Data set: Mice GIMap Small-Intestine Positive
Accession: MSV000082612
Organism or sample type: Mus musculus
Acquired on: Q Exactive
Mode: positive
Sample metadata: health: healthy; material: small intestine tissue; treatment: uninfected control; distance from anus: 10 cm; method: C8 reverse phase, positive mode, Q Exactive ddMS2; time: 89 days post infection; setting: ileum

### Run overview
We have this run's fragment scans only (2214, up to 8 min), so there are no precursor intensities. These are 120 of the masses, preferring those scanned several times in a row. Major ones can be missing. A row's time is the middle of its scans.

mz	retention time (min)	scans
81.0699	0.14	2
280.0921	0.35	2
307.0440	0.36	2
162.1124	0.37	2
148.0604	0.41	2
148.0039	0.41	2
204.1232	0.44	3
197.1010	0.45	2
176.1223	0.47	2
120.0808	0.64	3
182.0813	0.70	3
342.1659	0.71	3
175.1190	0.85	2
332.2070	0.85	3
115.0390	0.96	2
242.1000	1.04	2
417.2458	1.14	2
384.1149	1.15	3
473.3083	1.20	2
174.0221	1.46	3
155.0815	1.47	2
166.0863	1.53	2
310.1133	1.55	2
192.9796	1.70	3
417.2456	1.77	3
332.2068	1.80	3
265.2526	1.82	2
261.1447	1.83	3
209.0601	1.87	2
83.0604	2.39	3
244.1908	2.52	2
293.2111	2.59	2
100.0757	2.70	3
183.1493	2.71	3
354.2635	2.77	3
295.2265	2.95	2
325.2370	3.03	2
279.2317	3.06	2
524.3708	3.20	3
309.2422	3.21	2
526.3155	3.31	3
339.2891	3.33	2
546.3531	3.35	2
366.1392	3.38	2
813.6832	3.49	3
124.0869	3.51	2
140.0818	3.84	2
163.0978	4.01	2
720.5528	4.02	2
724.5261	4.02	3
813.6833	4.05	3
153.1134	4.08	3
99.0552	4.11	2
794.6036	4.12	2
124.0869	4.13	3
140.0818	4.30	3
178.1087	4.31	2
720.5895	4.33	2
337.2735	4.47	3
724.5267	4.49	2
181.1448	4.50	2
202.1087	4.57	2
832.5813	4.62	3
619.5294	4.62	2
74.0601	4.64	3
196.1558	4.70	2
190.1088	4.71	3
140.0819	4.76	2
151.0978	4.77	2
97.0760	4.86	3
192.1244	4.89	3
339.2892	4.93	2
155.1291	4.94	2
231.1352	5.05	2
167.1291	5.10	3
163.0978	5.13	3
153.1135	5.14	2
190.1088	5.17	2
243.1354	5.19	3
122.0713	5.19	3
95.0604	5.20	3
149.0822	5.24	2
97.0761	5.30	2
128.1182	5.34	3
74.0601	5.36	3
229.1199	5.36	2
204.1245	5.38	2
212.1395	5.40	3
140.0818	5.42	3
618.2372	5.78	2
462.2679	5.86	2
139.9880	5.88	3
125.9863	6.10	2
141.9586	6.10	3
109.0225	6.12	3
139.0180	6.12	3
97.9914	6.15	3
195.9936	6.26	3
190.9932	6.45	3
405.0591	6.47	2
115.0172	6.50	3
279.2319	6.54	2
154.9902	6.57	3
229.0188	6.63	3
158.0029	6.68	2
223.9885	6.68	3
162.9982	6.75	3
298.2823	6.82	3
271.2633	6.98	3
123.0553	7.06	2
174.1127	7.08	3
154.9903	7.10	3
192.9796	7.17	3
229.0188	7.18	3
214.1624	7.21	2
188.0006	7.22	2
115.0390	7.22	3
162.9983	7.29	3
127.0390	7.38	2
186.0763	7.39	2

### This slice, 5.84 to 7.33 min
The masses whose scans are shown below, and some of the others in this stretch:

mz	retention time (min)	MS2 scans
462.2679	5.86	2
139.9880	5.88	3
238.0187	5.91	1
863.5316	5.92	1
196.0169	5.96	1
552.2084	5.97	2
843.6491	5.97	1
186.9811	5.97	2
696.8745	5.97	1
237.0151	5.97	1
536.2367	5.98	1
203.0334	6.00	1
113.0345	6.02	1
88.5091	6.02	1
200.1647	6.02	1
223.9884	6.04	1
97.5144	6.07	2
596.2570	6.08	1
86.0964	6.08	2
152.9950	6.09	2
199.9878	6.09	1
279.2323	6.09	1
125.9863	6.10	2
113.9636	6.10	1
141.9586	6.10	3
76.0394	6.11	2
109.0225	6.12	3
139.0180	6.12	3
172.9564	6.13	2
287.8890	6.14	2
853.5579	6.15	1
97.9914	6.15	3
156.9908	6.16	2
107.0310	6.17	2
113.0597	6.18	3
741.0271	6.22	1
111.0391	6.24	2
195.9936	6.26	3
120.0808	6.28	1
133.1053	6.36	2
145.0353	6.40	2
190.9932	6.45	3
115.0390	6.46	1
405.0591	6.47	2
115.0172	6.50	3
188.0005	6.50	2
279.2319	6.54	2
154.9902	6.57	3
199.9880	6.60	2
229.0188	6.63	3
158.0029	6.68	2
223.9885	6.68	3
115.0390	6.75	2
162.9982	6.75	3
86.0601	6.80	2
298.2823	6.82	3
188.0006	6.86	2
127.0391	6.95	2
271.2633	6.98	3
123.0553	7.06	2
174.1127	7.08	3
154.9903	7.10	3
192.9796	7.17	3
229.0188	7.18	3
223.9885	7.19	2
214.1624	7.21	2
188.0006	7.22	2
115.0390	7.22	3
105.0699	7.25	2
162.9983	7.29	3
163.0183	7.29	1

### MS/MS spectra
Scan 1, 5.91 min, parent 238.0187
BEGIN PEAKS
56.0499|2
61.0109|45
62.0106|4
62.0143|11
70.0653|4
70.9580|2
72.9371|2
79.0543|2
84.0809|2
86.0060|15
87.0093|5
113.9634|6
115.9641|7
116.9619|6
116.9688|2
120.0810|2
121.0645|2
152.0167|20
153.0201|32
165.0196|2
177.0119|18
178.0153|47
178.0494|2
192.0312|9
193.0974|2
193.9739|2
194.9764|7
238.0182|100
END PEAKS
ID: Composition C10H9N2OS2+; not identified further. The selected precursor is its M+1 isotope peak.

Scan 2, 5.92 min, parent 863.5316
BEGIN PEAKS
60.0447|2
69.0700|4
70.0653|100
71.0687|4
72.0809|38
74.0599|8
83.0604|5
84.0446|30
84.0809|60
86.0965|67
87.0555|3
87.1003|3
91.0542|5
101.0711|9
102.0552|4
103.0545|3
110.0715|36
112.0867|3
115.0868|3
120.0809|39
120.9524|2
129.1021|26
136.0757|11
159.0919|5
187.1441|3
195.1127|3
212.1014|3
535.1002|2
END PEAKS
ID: Small ions: 136.0757 C8H10NO+, 129.1021 C6H13N2O+, 120.0809 C8H10N+, 110.0715 C5H8N3+, 101.0711 C4H9N2O+, 91.0542 C7H7+, 86.0965 C5H12N+, 84.0809 C5H10N+, 84.0446 C4H6NO+, 83.0604 C4H7N2+, 74.0599 C3H8NO+, 72.0809 C4H10N+, 70.0653 C4H8N+. Often a marker: 120.0809 (phenylalanine immonium), 110.0715 (histidine immonium), 86.0965 (leucine or isoleucine immonium); isomers are possible.

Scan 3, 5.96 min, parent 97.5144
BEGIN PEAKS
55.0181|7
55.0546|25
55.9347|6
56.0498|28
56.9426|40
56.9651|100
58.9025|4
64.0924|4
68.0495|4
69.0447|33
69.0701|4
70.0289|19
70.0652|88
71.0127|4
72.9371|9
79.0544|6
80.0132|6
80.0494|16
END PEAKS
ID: Not annotated.

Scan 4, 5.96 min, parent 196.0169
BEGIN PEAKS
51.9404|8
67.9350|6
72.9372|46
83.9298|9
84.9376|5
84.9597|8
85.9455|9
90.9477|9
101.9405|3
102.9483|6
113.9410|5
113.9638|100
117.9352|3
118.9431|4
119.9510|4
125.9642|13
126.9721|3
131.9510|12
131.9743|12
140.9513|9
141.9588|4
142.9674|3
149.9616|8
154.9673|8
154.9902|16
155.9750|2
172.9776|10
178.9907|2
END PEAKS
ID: Reads as inorganic or metal-containing ion.

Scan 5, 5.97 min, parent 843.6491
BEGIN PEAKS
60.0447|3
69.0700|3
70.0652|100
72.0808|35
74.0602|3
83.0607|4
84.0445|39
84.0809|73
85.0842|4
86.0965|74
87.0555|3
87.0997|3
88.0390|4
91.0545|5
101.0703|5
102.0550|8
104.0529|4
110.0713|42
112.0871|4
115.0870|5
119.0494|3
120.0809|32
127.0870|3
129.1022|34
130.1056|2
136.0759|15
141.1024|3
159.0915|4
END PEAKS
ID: Small ions: 136.0759 C8H10NO+, 129.1022 C6H13N2O+, 120.0809 C8H10N+, 110.0713 C5H8N3+, 102.0550 C4H8NO2+, 86.0965 C5H12N+, 84.0809 C5H10N+, 84.0445 C4H6NO+, 72.0808 C4H10N+, 70.0652 C4H8N+. Often a marker: 120.0809 (phenylalanine immonium), 110.0713 (histidine immonium), 86.0965 (leucine or isoleucine immonium); isomers are possible.

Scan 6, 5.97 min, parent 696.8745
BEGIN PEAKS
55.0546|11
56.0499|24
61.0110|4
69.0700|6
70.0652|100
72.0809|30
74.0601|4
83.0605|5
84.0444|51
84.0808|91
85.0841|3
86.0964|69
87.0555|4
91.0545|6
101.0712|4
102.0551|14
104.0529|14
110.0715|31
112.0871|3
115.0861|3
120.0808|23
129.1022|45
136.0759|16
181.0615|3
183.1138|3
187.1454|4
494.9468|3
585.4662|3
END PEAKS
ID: Small ions: 136.0759 C8H10NO+, 129.1022 C6H13N2O+, 120.0808 C8H10N+, 110.0715 C5H8N3+, 102.0551 C4H8NO2+, 91.0545 C7H7+, 86.0964 C5H12N+, 84.0808 C5H10N+, 84.0444 C4H6NO+, 83.0605 C4H7N2+, 72.0809 C4H10N+, 70.0652 C4H8N+, 69.0700 C5H9+, 56.0499 C3H6N+, 55.0546 C4H7+. Often a marker: 136.0759 (tyrosine immonium), 120.0808 (phenylalanine immonium), 110.0715 (histidine immonium); isomers are possible.

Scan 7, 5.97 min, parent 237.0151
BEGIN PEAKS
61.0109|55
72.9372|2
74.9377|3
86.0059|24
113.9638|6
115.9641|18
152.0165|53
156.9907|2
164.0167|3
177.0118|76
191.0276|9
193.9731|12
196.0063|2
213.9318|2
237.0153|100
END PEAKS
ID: [M+H]+ of C10H8N2OS2; best candidate, uncertain: 2-(4,5-dihydro-1,3-thiazol-2-yl)-1,3-benzothiazol-6-ol, Oc1ccc2nc(C3=NCCS3)sc2c1. Class: Benzothiazoles.
Chance of each structure for C10H8N2OS2 [M+H]+:
  2-(4,5-dihydro-1,3-thiazol-2-yl)-1,3-benzothiazol-6-ol, Oc1ccc2nc(C3=NCCS3)sc2c1: 0.52
  something else: 0.48
Annotated peaks:
  m/z 61.0109 C2H5S+
  m/z 86.0059 C3H4NS+
  m/z 152.0165 C7H6NOS+
  m/z 164.0167 C8H6NOS+
  m/z 177.0118 C8H5N2OS+
  m/z 191.0276 C9H7N2OS+
  m/z 237.0153 C10H9N2OS2+ (precursor)

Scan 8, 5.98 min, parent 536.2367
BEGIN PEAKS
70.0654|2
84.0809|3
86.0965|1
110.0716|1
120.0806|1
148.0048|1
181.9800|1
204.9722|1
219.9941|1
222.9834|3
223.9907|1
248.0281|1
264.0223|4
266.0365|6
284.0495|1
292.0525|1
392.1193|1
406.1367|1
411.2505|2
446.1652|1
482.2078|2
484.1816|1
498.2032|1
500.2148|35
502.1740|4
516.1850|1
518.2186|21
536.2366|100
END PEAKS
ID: Mass differences fit 2 H2O to 500.2148. Small ions: 84.0809 C5H10N+, 70.0654 C4H8N+.

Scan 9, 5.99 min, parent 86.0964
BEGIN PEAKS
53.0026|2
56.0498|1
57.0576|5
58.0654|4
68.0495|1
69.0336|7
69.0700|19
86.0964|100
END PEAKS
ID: C5H12N+; most likely C5H11N as [M+H]+. No structure assigned.
Annotated peaks:
  m/z 56.0498 C3H6N+
  m/z 58.0654 C3H8N+
  m/z 69.0700 C5H9+
  m/z 86.0964 C5H12N+ (precursor)

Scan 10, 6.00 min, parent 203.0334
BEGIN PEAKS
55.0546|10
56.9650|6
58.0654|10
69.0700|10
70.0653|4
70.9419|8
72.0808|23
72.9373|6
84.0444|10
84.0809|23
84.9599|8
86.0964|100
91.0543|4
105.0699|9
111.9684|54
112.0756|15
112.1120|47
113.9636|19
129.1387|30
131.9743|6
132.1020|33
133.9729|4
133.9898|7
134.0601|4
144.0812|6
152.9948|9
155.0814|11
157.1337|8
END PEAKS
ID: Reads as inorganic or metal-containing ion. A better scan would help confirm this.

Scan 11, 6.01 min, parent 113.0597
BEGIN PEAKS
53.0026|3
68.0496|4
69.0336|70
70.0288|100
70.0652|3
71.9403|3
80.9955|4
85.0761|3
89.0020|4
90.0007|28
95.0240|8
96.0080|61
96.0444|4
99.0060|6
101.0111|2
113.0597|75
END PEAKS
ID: Composition C6H9O2+; not identified further.

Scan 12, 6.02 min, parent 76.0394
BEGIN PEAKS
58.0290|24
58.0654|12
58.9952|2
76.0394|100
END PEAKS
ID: C2H6NO2+; most likely C2H5NO2 as [M+H]+. No structure assigned. Class: Carboxylic acids and derivatives.
Chance of each structure for C2H5NO2 [M+H]+:
  Glycine, NCC(=O)O: 0.39
  2-hydroxyacetamide, NC(=O)CO: 0.03
  something else: 0.58
Annotated peaks:
  m/z 58.0290 C2H4NO+
  m/z 76.0394 C2H6NO2+ (precursor)

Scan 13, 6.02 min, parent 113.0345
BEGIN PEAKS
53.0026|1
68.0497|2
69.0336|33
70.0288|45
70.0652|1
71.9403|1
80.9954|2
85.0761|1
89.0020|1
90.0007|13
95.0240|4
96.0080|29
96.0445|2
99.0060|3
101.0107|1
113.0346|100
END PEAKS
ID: Tentatively Uracil, O=c1cc[nH]c(=O)[nH]1 or a related isomer (C4H4N2O2, [M+H]+).
Chance of each structure for C4H4N2O2 [M+H]+:
  Uracil, O=c1cc[nH]c(=O)[nH]1: 0.41
  something else: 0.59
Annotated peaks:
  m/z 70.0288 C3H4NO+
  m/z 95.0240 C4H3N2O+
  m/z 96.0080 C4H2NO2+
  m/z 113.0346 C4H5N2O2+ (precursor)

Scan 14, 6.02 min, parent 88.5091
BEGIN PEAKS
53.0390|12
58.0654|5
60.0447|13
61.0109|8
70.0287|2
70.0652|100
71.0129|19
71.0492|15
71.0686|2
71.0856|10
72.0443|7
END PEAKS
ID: Not annotated.

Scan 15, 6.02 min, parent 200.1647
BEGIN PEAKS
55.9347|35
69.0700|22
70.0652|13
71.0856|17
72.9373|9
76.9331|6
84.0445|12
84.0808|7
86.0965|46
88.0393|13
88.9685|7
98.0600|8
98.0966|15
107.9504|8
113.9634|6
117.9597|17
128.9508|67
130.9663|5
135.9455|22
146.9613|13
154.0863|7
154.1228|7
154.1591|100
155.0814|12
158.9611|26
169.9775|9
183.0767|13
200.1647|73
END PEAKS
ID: Tentative composition C11H22NO2+. This spectrum alone may not be enough to confirm it.
Annotated peaks:
  m/z 69.0700 C5H9+
  m/z 70.0652 C4H8N+
  m/z 71.0856 C5H11+
  m/z 84.0445 C4H6NO+
  m/z 84.0808 C5H10N+
  m/z 86.0965 C5H12N+
  m/z 88.0393 C3H6NO2+
  m/z 98.0600 C5H8NO+
  m/z 98.0966 C6H12N+
  m/z 154.1228 C9H16NO+
  m/z 154.1591 C10H20N+
  m/z 200.1647 C11H22NO2+ (precursor)

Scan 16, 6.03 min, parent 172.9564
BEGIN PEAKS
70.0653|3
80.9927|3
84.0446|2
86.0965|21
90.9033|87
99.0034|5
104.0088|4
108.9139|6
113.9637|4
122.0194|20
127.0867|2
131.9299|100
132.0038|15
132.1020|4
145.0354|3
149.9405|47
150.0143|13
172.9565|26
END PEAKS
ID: Reads as inorganic or metal-containing ion.

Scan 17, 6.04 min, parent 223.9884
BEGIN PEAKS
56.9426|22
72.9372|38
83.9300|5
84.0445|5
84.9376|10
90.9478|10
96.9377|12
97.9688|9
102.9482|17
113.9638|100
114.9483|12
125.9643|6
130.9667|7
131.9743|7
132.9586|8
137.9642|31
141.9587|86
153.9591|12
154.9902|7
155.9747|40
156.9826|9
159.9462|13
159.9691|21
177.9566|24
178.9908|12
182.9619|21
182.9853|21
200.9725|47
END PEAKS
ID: Reads as inorganic or metal-containing ion.

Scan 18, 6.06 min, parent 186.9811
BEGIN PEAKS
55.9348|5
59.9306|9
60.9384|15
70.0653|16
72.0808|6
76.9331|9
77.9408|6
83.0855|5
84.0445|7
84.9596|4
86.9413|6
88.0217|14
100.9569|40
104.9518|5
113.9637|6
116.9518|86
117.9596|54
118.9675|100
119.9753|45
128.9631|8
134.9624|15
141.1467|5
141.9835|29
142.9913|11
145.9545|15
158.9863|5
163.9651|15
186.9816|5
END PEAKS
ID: Reads as inorganic or metal-containing ion.

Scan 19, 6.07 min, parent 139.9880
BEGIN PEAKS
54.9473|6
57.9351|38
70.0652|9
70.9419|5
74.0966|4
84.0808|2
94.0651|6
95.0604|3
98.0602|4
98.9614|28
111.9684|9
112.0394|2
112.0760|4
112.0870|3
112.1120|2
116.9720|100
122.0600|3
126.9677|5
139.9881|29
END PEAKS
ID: Reads as inorganic or metal-containing ion. A better scan would help confirm this.

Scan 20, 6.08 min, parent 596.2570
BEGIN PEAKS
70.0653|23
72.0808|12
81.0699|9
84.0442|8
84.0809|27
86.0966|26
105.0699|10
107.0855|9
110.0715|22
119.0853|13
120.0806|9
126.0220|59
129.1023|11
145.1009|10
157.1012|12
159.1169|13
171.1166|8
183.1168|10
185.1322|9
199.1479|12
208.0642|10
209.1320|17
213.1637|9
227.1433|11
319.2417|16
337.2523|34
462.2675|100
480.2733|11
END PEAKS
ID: Composition C26H46NO10S2+; not identified further.
Annotated peaks:
  m/z 70.0653 C4H8N+
  m/z 72.0808 C4H10N+
  m/z 81.0699 C6H9+
  m/z 84.0442 C4H6NO+
  m/z 84.0809 C5H10N+
  m/z 86.0966 C5H12N+
  m/z 105.0699 C8H9+
  m/z 107.0855 C8H11+
  m/z 119.0853 C9H11+
  m/z 120.0806 C8H10N+
  m/z 126.0220 C2H8NO3S+
  m/z 145.1009 C11H13+
  m/z 157.1012 C12H13+
  m/z 159.1169 C12H15+
  m/z 171.1166 C13H15+
  m/z 183.1168 C14H15+
  m/z 185.1322 C14H17+
  m/z 199.1479 C15H19+
  m/z 208.0642 C7H14NO4S+
  m/z 209.1320 C16H17+
  m/z 213.1637 C16H21+
  m/z 227.1433 C16H19O+
  m/z 319.2417 C24H31+
  m/z 337.2523 C24H33O+
  m/z 480.2733 C26H40O8+•

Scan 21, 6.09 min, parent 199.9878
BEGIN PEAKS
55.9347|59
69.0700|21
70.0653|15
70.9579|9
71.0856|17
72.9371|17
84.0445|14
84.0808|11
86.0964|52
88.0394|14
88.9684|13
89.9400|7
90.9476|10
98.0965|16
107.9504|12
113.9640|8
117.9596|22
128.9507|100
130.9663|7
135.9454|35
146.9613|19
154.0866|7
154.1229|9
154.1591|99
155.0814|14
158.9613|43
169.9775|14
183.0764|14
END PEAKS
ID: Reads as inorganic or metal-containing ion.

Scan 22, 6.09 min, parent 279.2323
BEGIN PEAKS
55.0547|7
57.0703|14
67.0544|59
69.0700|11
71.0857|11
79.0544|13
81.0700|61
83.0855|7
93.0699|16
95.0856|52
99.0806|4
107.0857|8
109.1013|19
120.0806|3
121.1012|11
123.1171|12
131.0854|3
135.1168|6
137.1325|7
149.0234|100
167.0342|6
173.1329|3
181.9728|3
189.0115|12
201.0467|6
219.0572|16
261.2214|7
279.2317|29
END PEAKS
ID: Composition C18H31O2+; not identified further.
Annotated peaks:
  m/z 55.0547 C4H7+
  m/z 57.0703 C4H9+
  m/z 67.0544 C5H7+
  m/z 69.0700 C5H9+
  m/z 71.0857 C5H11+
  m/z 79.0544 C6H7+
  m/z 81.0700 C6H9+
  m/z 83.0855 C6H11+
  m/z 93.0699 C7H9+
  m/z 95.0856 C7H11+
  m/z 107.0857 C8H11+
  m/z 109.1013 C8H13+
  m/z 121.1012 C9H13+
  m/z 123.1171 C9H15+
  m/z 135.1168 C10H15+
  m/z 137.1325 C10H17+
  m/z 261.2214 C18H29O+
  m/z 279.2317 C18H31O2+ (precursor)

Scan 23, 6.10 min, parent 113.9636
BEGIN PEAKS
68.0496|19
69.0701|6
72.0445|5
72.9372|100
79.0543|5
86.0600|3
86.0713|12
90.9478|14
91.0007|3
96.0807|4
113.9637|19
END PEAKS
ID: Probably not a sample metabolite as such: iron adduct ion, FeC2H4NO+.

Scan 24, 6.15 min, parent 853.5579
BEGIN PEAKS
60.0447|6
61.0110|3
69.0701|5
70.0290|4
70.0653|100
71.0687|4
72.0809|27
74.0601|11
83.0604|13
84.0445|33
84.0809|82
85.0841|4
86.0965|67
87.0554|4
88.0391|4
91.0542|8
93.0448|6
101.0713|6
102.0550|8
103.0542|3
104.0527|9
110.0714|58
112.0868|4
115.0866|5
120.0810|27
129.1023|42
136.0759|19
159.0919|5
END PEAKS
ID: Small ions: 159.0919 C10H11N2+, 136.0759 C8H10NO+, 129.1023 C6H13N2O+, 120.0810 C8H10N+, 110.0714 C5H8N3+, 102.0550 C4H8NO2+, 101.0713 C4H9N2O+, 93.0448 C5H5N2+, 91.0542 C7H7+, 86.0965 C5H12N+, 84.0809 C5H10N+, 84.0445 C4H6NO+, 83.0604 C4H7N2+, 74.0601 C3H8NO+, 72.0809 C4H10N+, 70.0653 C4H8N+, 60.0447 C2H6NO+. Often a marker: 136.0759 (tyrosine immonium), 120.0810 (phenylalanine immonium), 110.0714 (histidine immonium); isomers are possible.

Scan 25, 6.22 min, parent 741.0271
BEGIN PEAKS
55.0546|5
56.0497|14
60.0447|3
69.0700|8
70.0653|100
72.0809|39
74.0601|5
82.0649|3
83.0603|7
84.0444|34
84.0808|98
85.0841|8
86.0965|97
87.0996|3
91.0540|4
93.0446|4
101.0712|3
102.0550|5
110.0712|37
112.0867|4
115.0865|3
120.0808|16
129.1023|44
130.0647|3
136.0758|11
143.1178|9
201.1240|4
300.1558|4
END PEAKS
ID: Small ions: 143.1178 C7H15N2O+, 136.0758 C8H10NO+, 129.1023 C6H13N2O+, 120.0808 C8H10N+, 110.0712 C5H8N3+, 86.0965 C5H12N+, 84.0808 C5H10N+, 84.0444 C4H6NO+, 83.0603 C4H7N2+, 72.0809 C4H10N+, 70.0653 C4H8N+, 69.0700 C5H9+, 56.0497 C3H6N+. Often a marker: 120.0808 (phenylalanine immonium), 110.0712 (histidine immonium), 86.0965 (leucine or isoleucine immonium); isomers are possible.

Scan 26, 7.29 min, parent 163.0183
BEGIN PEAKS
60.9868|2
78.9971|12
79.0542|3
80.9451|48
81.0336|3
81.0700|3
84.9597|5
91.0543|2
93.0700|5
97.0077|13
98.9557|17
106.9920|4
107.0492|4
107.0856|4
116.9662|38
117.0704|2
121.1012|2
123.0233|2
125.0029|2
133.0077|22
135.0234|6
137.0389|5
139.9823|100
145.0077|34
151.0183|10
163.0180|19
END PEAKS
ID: Mass differences fit H2O to 145.0077, CH2O to 133.0077.

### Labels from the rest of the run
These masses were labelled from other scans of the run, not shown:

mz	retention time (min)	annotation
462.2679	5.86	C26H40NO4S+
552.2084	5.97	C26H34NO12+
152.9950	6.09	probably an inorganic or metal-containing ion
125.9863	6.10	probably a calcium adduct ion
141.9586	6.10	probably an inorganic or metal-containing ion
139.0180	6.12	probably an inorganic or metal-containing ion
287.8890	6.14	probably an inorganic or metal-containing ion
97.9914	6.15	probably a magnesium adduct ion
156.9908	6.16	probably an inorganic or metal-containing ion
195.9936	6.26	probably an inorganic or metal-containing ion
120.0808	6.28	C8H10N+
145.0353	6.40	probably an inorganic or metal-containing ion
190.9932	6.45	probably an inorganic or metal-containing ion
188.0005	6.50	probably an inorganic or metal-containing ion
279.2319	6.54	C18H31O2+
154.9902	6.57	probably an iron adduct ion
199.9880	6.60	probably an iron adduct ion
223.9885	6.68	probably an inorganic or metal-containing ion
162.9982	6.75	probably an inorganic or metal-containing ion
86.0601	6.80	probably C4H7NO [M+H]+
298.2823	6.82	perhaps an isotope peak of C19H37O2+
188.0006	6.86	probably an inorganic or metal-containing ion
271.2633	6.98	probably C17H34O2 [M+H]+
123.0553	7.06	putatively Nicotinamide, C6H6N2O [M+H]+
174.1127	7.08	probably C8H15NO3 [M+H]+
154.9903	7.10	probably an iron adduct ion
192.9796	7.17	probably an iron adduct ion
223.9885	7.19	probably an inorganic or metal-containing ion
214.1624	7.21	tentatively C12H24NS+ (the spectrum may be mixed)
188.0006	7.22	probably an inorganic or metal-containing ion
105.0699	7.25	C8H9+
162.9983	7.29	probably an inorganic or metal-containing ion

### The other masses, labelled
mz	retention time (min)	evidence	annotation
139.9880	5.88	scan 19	probably an inorganic or metal-containing ion
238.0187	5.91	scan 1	perhaps an isotope peak of C10H9N2OS2+
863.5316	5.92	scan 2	unknown
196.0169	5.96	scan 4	probably an inorganic or metal-containing ion
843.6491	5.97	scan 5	unknown
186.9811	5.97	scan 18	probably an inorganic or metal-containing ion
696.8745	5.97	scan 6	unknown
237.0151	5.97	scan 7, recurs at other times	tentatively 2-(4,5-dihydro-1,3-thiazol-2-yl)-1,3-benzothiazol-6-ol, C10H8N2OS2 [M+H]+ (perhaps background, or a peak's tail)
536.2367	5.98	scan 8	unknown
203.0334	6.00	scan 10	probably an inorganic or metal-containing ion
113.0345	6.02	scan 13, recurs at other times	tentatively Uracil or an isomer, C4H4N2O2 [M+H]+ (perhaps background, or a peak's tail)
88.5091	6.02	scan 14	unknown
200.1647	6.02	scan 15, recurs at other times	tentatively C11H22NO2+ (perhaps background, or a peak's tail)
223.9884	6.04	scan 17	probably an inorganic or metal-containing ion
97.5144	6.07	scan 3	unknown
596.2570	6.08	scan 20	C26H46NO10S2+
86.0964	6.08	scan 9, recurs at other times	probably C5H11N [M+H]+ (perhaps background, or a peak's tail)
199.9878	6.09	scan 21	probably an inorganic or metal-containing ion
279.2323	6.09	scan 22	C18H31O2+
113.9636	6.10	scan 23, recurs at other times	probably an iron adduct ion (perhaps background, or a peak's tail)
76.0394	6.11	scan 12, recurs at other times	probably C2H5NO2 [M+H]+ (perhaps background, or a peak's tail)
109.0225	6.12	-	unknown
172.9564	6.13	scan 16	probably an inorganic or metal-containing ion
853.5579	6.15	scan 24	unknown
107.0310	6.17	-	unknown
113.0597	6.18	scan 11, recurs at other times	probably C6H9O2+ (perhaps background, or a peak's tail)
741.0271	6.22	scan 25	unknown
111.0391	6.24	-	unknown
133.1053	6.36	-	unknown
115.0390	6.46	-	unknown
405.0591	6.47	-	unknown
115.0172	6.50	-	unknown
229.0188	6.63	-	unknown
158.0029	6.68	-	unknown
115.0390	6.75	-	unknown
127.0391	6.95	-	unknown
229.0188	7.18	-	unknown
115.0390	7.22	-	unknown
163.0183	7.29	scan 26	unknown